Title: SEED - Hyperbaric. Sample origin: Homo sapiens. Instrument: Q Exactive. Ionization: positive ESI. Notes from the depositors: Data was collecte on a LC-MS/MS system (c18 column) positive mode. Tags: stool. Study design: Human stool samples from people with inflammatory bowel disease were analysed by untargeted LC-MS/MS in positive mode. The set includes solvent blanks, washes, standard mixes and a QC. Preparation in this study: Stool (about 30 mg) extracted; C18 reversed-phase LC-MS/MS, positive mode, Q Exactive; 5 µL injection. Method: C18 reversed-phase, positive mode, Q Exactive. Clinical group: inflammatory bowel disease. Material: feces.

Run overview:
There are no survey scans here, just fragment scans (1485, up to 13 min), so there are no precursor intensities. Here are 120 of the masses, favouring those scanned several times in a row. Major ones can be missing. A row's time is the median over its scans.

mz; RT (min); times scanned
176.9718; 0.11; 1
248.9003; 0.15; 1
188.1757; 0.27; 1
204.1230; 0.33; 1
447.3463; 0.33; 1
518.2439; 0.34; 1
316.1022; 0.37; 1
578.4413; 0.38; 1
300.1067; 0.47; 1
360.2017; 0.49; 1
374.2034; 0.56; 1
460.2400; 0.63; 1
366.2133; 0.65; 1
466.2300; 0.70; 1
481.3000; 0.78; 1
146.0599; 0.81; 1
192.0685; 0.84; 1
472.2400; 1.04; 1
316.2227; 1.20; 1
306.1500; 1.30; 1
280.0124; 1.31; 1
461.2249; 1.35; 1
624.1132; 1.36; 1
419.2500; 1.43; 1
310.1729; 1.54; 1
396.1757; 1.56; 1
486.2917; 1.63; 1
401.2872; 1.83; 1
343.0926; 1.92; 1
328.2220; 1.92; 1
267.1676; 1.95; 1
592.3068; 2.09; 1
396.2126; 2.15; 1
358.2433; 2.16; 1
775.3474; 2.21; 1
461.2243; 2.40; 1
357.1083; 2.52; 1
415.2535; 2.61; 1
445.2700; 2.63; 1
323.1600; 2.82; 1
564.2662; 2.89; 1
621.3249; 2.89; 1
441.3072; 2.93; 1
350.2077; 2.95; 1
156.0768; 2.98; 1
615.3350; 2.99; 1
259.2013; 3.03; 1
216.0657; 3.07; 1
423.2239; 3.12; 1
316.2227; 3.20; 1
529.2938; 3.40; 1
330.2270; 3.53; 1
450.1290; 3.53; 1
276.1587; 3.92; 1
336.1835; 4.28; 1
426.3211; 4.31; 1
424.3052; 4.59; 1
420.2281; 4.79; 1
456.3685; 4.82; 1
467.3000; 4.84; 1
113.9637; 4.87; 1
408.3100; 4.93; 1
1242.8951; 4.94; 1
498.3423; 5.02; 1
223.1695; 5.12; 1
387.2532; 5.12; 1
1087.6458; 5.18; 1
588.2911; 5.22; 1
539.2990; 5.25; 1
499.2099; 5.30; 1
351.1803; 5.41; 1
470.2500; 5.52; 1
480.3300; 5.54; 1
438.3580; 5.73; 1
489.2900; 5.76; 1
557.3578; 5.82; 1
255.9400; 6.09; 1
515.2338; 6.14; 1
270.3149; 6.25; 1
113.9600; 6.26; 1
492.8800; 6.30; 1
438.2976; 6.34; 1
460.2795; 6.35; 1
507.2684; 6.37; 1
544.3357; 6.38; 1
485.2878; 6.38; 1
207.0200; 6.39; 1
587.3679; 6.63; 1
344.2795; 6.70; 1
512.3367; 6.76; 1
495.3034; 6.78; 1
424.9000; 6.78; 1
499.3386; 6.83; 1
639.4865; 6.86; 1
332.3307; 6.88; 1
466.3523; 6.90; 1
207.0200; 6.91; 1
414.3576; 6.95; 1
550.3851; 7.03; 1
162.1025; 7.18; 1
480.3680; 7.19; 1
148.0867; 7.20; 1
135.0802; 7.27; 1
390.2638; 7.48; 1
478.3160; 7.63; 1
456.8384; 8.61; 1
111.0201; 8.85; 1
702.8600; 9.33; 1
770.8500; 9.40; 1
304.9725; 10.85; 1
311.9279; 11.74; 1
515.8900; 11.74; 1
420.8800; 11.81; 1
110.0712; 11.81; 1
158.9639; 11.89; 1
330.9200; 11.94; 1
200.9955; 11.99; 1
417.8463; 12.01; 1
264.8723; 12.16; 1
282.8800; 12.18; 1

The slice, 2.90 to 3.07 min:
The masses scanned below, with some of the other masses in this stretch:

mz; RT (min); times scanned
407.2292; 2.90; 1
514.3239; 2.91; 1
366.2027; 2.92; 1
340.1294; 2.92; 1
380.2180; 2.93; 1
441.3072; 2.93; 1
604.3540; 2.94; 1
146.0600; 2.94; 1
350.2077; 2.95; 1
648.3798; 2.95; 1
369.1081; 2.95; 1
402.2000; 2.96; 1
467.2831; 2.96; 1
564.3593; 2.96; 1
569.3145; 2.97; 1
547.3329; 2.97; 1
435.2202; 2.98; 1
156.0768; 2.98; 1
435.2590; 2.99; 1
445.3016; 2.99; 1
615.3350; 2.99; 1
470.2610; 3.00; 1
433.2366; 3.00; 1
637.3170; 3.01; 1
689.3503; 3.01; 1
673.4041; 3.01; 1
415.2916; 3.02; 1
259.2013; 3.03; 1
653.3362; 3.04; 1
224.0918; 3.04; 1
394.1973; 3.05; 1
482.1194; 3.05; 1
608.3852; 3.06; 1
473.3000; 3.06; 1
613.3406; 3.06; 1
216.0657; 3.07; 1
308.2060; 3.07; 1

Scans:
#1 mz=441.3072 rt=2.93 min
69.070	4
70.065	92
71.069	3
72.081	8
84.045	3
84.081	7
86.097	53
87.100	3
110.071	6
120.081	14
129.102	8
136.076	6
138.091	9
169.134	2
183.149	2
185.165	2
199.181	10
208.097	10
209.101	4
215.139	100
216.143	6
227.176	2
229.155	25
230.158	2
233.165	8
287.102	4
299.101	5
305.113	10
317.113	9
Likely formula C22H40N4O5 ([M+H]+, ion C22H41N4O5+). Confidence 0.97.
Ranked candidates for C22H40N4O5 [M+H]+: 0.04 CCC(C)C(NC(=O)C(N)CC(C)C)C(=O)N1CCCC1C(=O)NC(C(=O)O)C(C)C (in silico); 0.03 CC(C)CC(N)C(=O)NC(CC(C)C)C(=O)N1CCCC1C(=O)NC(C(=O)O)C(C)C (in silico); 0.03 CCC(C)C(N)C(=O)NC(C(=O)N1CCCC1C(=O)NC(C(=O)O)C(C)C)C(C)CC (in silico); 0.90 none of these
Assigned peaks: 233.165: C14H21N2O+; 229.155: C11H21N2O3+; 215.139: C10H19N2O3+; 208.097: C11H14NO3+; 199.181: C11H23N2O+; 138.091: C8H12NO+; 136.076: C8H10NO+; 129.102: C6H13N2O+; 120.081: C8H10N+; 110.071: C5H8N3+; 86.097: C5H12N+; 84.081: C5H10N+; 72.081: C4H10N+; 70.065: C4H8N+

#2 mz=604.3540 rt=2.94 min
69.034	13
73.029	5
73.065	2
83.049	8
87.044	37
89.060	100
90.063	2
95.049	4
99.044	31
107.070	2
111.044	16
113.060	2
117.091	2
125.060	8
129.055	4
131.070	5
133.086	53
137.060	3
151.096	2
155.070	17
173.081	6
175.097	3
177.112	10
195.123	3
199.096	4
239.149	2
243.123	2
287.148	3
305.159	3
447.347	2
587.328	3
Likely formula C26H50O14 ([M+NH4]+, ion C26H54NO14+). Confidence 0.97.
Assigned peaks: 177.112: C8H17O4+; 173.081: C8H13O4+; 155.070: C8H11O3+; 133.086: C6H13O3+; 131.070: C6H11O3+; 125.060: C7H9O2+; 111.044: C6H7O2+; 99.044: C5H7O2+; 89.060: C4H9O2+; 87.044: C4H7O2+; 83.049: C5H7O+; 73.029: C3H5O2+; 69.034: C4H5O+

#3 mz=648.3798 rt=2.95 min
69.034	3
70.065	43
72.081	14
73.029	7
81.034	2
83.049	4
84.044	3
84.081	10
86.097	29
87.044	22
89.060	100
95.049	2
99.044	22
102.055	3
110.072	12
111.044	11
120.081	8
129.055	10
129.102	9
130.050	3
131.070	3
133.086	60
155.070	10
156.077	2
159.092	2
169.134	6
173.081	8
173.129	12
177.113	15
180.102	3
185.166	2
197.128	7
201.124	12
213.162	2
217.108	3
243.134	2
Best ion formula, uncertain: C28H58NO15+. Confidence 0.88.
Assigned peaks: 177.113: C8H17O4+; 173.081: C8H13O4+; 155.070: C8H11O3+; 133.086: C6H13O3+; 129.055: C6H9O3+; 111.044: C6H7O2+; 99.044: C5H7O2+; 89.060: C4H9O2+; 87.044: C4H7O2+; 73.029: C3H5O2+

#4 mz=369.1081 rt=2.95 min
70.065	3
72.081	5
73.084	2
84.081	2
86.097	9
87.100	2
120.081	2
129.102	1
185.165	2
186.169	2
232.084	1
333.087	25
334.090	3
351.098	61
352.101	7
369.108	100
Best ion formula, uncertain: C19H17N2O6+. Confidence 0.65.
Ranked candidates for C19H16N2O6 [M+H]+: 0.45 CCc1cc(-c2n[nH]c(C(=O)O)c2-c2ccc3c(c2)OCO3)c(O)cc1O; 0.55 none of these
Assigned peaks: 369.108: precursor; 351.098: C19H15N2O5+ loss of H2O; 333.087: C19H13N2O4+ loss of 2 H2O; 70.065: C4H8N+

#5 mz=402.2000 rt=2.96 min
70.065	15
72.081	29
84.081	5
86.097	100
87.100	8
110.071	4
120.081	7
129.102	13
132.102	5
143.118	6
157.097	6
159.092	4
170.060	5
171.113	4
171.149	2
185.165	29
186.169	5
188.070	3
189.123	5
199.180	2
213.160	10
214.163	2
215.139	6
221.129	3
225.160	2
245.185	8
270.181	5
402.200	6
Low-mass fragments fit 157.097 C7H13N2O2+, 143.118 C7H15N2O+, 132.102 C6H14NO2+, 129.102 C6H13N2O+, 120.081 C8H10N+, 86.097 C5H12N+, 72.081 C4H10N+, 70.065 C4H8N+.

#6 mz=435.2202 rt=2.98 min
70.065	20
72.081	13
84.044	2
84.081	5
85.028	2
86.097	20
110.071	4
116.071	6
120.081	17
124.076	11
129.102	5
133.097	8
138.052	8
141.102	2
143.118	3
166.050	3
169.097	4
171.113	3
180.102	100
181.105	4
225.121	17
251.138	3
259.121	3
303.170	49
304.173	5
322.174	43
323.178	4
Low-mass fragments fit 133.097 C5H13N2O2+, 124.076 C7H10NO+, 120.081 C8H10N+, 116.071 C5H10NO2+, 86.097 C5H12N+, 72.081 C4H10N+, 70.065 C4H8N+.

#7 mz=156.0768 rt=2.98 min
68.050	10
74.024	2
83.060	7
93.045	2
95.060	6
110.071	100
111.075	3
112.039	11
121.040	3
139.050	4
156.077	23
[M+H]+ of C6H9N3O2, probably histidine, NC(Cc1c[nH]cn1)C(=O)O. Confidence 0.87. Class: Carboxylic acids and derivatives.
Ranked candidates for C6H9N3O2 [M+H]+: 0.87 histidine, NC(Cc1c[nH]cn1)C(=O)O; 0.13 none of these
Assigned peaks: 156.077: precursor; 139.050: C6H7N2O2+ loss of NH3; 112.039: C5H6NO2+ loss of CH4N2; 110.071: C5H8N3+ histidine immonium; 95.060: C5H7N2+ loss of CH3NO2; 83.060: C4H7N2+ (piece *Cc1c[nH]cn1); 68.050: C4H6N+ loss of C2H4N2O2

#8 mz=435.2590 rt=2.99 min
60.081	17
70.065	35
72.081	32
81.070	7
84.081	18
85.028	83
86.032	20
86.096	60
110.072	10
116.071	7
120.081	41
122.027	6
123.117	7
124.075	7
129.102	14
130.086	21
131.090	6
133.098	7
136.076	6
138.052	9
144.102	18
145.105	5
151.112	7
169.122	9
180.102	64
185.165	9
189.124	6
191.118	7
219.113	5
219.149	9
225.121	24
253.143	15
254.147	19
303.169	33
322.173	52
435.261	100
Low-mass fragments fit 151.112 C10H15O+, 136.076 C8H10NO+, 130.086 C6H12NO2+, 123.117 C9H15+, 120.081 C8H10N+, 116.071 C5H10NO2+, 86.096 C5H12N+, 85.028 C4H5O2+, 84.081 C5H10N+, 81.070 C6H9+, 72.081 C4H10N+, 70.065 C4H8N+, 60.081 C3H10N+.

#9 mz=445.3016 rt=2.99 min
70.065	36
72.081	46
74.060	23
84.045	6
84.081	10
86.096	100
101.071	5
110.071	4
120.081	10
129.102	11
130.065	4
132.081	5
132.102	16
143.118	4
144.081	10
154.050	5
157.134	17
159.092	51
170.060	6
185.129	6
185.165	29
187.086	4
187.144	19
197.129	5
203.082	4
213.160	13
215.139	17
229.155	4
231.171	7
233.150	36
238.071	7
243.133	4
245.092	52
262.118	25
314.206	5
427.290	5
Likely formula C21H40N4O6 ([M+H]+, ion C21H41N4O6+). Confidence 0.93.
Assigned peaks: 427.290: C21H39N4O5+ loss of H2O; 314.206: C15H28N3O4+; 238.071: C11H12NO5+; 233.150: C10H21N2O4+; 231.171: C11H23N2O3+; 215.139: C10H19N2O3+; 213.160: C11H21N2O2+; 197.129: C10H17N2O2+; 187.144: C9H19N2O2+; 187.086: C11H11N2O+; 185.165: C10H21N2O+; 185.129: C9H17N2O2+; 170.060: C11H8NO+; 159.092: C10H11N2+; 157.134: C8H17N2O+; 154.050: C7H8NO3+; 144.081: C10H10N+; 132.102: C6H14NO2+; 132.081: C9H10N+; 130.065: C9H8N+; 129.102: C6H13N2O+; 120.081: C8H10N+; 110.071: C5H8N3+; 101.071: C4H9N2O+; 86.096: C5H12N+; 84.081: C5H10N+; 84.045: C4H6NO+; 74.060: C3H8NO+; 72.081: C4H10N+; 70.065: C4H8N+

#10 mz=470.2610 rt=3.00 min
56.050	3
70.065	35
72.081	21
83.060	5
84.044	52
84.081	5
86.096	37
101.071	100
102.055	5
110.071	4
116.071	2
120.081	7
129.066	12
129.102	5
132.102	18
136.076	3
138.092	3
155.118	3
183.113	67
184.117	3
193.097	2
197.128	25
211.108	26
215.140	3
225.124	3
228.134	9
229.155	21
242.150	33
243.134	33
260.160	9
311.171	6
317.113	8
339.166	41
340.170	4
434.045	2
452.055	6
Likely formula C21H35N5O7 ([M+H]+, ion C21H36N5O7+). Confidence 0.96. Class: Polypeptides.
Assigned peaks: 339.166: C15H23N4O5+; 311.171: C14H23N4O4+; 260.160: C11H22N3O4+; 243.134: C11H19N2O4+; 242.150: C11H20N3O3+; 229.155: C11H21N2O3+; 228.134: C10H18N3O3+; 211.108: C10H15N2O3+; 197.128: C10H17N2O2+; 183.113: C9H15N2O2+; 132.102: C6H14NO2+; 129.102: C6H13N2O+; 129.066: C5H9N2O2+; 120.081: C8H10N+; 110.071: C5H8N3+; 102.055: C4H8NO2+; 101.071: C4H9N2O+; 86.096: C5H12N+; 84.081: C5H10N+; 84.044: C4H6NO+; 83.060: C4H7N2+; 72.081: C4H10N+; 70.065: C4H8N+

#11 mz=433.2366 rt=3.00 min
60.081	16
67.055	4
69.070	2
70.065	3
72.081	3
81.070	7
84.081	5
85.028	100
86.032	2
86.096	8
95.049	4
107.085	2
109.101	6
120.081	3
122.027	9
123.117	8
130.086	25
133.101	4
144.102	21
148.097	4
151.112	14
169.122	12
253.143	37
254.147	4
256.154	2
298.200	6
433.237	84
Likely formula C20H36N2O6S ([M+H]+, ion C20H37N2O6S+). Confidence 0.93.
Ranked candidates for C20H36N2O6S [M+H]+: 0.14 CCCCCC=CC(CC(=O)OC(CC(=O)[O-])C[N+](C)(C)C)SCC(N)C(=O)O (in silico); 0.03 CCCCCC=CC(CC(=O)OC(CCC(=O)[O-])[N+](C)(C)C)SCC(N)C(=O)O (in silico); 0.83 none of these
Assigned peaks: 433.237: precursor; 298.200: C16H28NO4+; 253.143: C14H21O4+; 169.122: C10H17O2+; 151.112: C10H15O+; 148.097: C6H14NO3+; 144.102: C7H14NO2+; 133.101: C10H13+; 130.086: C6H12NO2+; 123.117: C9H15+; 122.027: C3H8NO2S+; 109.101: C8H13+; 86.096: C5H12N+; 85.028: C4H5O2+; 84.081: C5H10N+; 81.070: C6H9+; 60.081: C3H10N+

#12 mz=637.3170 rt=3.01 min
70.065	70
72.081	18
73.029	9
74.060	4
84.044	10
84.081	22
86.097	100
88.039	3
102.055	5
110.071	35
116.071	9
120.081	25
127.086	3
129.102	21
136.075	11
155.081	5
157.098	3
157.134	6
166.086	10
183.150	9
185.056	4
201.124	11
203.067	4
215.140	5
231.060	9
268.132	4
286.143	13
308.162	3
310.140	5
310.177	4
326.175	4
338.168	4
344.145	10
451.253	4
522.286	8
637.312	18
Likely formula C27H46N6O10 ([M+Na]+, ion C27H46N6NaO10+). Confidence 0.92. Class: Polypeptides. Another ion of the same compound would help confirm this.
Assigned peaks: 637.312: precursor; 326.175: C20H24NO3+; 268.132: C17H18NO2+; 203.067: C7H11N2O5+; 201.124: C9H17N2O3+; 185.056: C7H9N2O4+; 183.150: C10H19N2O+; 166.086: C9H12NO2+; 157.134: C8H17N2O+; 155.081: C7H11N2O2+; 136.075: C8H10NO+; 129.102: C6H13N2O+; 120.081: C8H10N+; 116.071: C5H10NO2+; 110.071: C5H8N3+; 102.055: C4H8NO2+; 86.097: C5H12N+; 84.081: C5H10N+; 84.044: C4H6NO+; 73.029: C3H5O2+; 72.081: C4H10N+; 70.065: C4H8N+

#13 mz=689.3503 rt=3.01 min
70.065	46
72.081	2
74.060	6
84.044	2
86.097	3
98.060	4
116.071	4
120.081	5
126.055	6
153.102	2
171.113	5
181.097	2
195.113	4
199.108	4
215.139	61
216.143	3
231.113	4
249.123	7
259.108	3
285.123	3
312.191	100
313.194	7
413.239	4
Likely formula C33H48N6O10 ([M+H]+, ion C33H49N6O10+). Confidence 0.99.
Ranked candidates for C33H48N6O10 [M+H]+: 0.21 CC(C)C(NC(=O)C1CCCN1C(=O)C1CCCN1C(=O)C(NC(=O)C(Cc1ccccc1)NC(=O)C(N)CCC(=O)O)C(C)O)C(=O)O (in silico); 0.79 none of these
Assigned peaks: 312.191: C15H26N3O4+; 249.123: C13H17N2O3+; 215.139: C10H19N2O3+; 199.108: C9H15N2O3+; 195.113: C10H15N2O2+; 171.113: C8H15N2O2+; 126.055: C6H8NO2+; 120.081: C8H10N+; 116.071: C5H10NO2+; 74.060: C3H8NO+; 70.065: C4H8N+

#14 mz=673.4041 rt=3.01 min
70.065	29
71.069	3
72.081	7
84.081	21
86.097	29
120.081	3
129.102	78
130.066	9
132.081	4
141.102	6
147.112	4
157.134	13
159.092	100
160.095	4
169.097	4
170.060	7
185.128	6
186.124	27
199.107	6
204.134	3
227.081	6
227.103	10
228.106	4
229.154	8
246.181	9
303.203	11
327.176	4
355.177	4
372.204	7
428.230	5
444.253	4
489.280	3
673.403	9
Likely formula C33H52N8O7 ([M+H]+, ion C33H53N8O7+). Confidence 0.99.
Assigned peaks: 673.403: precursor; 428.230: C22H30N5O4+; 372.204: C19H26N5O3+; 246.181: C11H24N3O3+; 229.154: C11H21N2O3+; 227.103: C10H15N2O4+; 227.081: C13H11N2O2+; 199.107: C9H15N2O3+; 186.124: C8H16N3O2+; 185.128: C9H17N2O2+; 170.060: C11H8NO+; 159.092: C10H11N2+; 157.134: C8H17N2O+; 141.102: C7H13N2O+; 130.066: C9H8N+; 129.102: C6H13N2O+; 86.097: C5H12N+; 84.081: C5H10N+; 72.081: C4H10N+; 70.065: C4H8N+

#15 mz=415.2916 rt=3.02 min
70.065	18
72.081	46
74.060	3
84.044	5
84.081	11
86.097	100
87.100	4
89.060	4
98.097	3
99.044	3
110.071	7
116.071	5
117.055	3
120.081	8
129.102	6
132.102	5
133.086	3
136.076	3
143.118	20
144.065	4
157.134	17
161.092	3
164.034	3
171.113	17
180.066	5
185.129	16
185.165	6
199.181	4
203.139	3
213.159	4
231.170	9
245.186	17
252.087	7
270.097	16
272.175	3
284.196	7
Likely formula C20H38N4O5 ([M+H]+, ion C20H39N4O5+). Confidence 0.90.
Ranked candidates for C20H38N4O5 [M+H]+: 0.07 CCC(C)C(NC(=O)C(NC(=O)C(NC(=O)C(C)N)C(C)CC)C(C)C)C(=O)O (in silico); 0.03 CCC(C)C(NC(=O)C(C)N)C(=O)NC(C(=O)NC(CC(C)C)C(=O)O)C(C)C (in silico); 0.90 none of these
Assigned peaks: 284.196: C14H26N3O3+; 245.186: C12H25N2O3+; 231.170: C11H23N2O3+; 213.159: C11H21N2O2+; 199.181: C11H23N2O+; 185.165: C10H21N2O+; 185.129: C9H17N2O2+; 180.066: C9H10NO3+; 171.113: C8H15N2O2+; 157.134: C8H17N2O+; 143.118: C7H15N2O+; 132.102: C6H14NO2+; 129.102: C6H13N2O+; 120.081: C8H10N+; 116.071: C5H10NO2+; 110.071: C5H8N3+; 86.097: C5H12N+; 84.081: C5H10N+; 84.044: C4H6NO+; 72.081: C4H10N+; 70.065: C4H8N+

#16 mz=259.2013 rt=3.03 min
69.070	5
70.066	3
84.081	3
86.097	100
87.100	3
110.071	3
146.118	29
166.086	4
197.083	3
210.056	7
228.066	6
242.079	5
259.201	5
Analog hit: H-Leu-Ile-OH | CCC(C)C(NC(=O)C(N)CC(C)C)C(=O)O | [M+H]+ | delta +14.0157 | +CH2. 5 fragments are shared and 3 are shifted. That gives C13H26N2O3 ([M+H]+). Probably one more CH2 (methylated form or homolog); the site is not known. Treat the relationship as a lead only.
Assigned peaks: 259.201: precursor; 146.118: C7H16NO2+; 86.097: C5H12N+; 84.081: C5H10N+; 70.066: C4H8N+; 69.070: C5H9+

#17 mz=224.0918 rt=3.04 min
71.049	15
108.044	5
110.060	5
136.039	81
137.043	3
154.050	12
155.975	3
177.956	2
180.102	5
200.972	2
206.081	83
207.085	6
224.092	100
Level 3: related to the [M+H]+ ion of N-Acetyl Mesalazine, CC(=O)Nc1ccc(O)c(C(=O)O)c1, with +C2H4 (+28.0313 Da). 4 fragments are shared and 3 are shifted. So [M+H]+ of C11H13NO4.
Assigned peaks: 224.092: precursor; 206.081: C11H12NO3+ loss of H2O; 180.102: C10H14NO2+ loss of CO2; 154.050: C7H8NO3+ loss of C4H6O; 136.039: C7H6NO2+ loss of C4H8O2; 108.044: C6H6NO+

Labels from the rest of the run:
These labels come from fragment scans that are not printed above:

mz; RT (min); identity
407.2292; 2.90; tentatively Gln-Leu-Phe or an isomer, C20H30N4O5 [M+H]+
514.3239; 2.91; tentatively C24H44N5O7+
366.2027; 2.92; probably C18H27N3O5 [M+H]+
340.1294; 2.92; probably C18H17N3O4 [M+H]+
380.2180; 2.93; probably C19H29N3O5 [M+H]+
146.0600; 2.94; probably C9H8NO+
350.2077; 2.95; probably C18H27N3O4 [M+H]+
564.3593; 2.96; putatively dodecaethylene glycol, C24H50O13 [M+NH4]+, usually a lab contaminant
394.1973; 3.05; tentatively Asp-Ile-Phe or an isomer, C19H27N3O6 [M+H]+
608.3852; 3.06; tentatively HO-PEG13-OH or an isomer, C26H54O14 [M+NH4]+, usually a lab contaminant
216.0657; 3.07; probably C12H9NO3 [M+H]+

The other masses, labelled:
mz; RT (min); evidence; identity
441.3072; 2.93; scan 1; probably C22H40N4O5 [M+H]+
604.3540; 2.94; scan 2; probably C26H50O14 [M+NH4]+, in a PEG-type series, so probably a contaminant
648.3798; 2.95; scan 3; tentatively C28H58NO15+, in a PEG-type series, so probably a contaminant
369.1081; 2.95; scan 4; tentatively C19H17N2O6+
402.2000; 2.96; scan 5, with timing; probably [M+Na]+ of the molecule that gives 380.2180 (C19H29N3O5)
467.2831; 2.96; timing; probably [M+Na]+ of the molecule that gives 445.3016 (C21H40N4O6)
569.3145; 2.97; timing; probably [M+Na]+ of the molecule that gives 564.3593 (putatively dodecaethylene glycol), usually a lab contaminant
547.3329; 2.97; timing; probably [M+H]+ of the molecule that gives 564.3593 (putatively dodecaethylene glycol), usually a lab contaminant
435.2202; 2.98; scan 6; unknown
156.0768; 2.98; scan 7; likely histidine, C6H9N3O2 [M+H]+
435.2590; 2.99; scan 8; unknown
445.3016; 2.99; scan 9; probably C21H40N4O6 [M+H]+
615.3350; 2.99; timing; probably [M+H]+ of the molecule that gives 637.3170 (C27H46N6O10)
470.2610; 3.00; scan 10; probably C21H35N5O7 [M+H]+
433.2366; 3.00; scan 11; probably C20H36N2O6S [M+H]+
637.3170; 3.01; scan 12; probably C27H46N6O10 [M+Na]+
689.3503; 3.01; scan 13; probably C33H48N6O10 [M+H]+
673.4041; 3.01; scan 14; probably C33H52N8O7 [M+H]+
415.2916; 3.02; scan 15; probably C20H38N4O5 [M+H]+
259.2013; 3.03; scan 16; probably C13H26N2O3 [M+H]+
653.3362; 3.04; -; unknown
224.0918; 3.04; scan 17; probably C11H13NO4 [M+H]+
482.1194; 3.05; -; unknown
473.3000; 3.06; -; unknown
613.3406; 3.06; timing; probably [M+Na]+ of the molecule that gives 608.3852 (tentatively HO-PEG13-OH or an isomer), usually a lab contaminant
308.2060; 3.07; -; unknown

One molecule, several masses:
- At 2.93 min, 2 masses probably come from one molecule, C19H29N3O5: 380.2180 [M+H]+ and 402.2000 [M+Na]+.
- At 2.96 min, 3 masses probably come from one molecule, putatively dodecaethylene glycol (C24H50O13), usually a lab contaminant: 564.3593 [M+NH4]+, 547.3329 [M+H]+ and 569.3145 [M+Na]+.
- At 2.99 min, 2 masses probably come from one molecule, C21H40N4O6: 445.3016 [M+H]+ and 467.2831 [M+Na]+.
- At 3.01 min, 2 masses probably come from one molecule, C27H46N6O10: 637.3170 [M+Na]+ and 615.3350 [M+H]+.
- At 3.06 min, 2 masses probably come from one molecule, tentatively HO-PEG13-OH or an isomer (C26H54O14), usually a lab contaminant: 608.3852 [M+NH4]+ and 613.3406 [M+Na]+.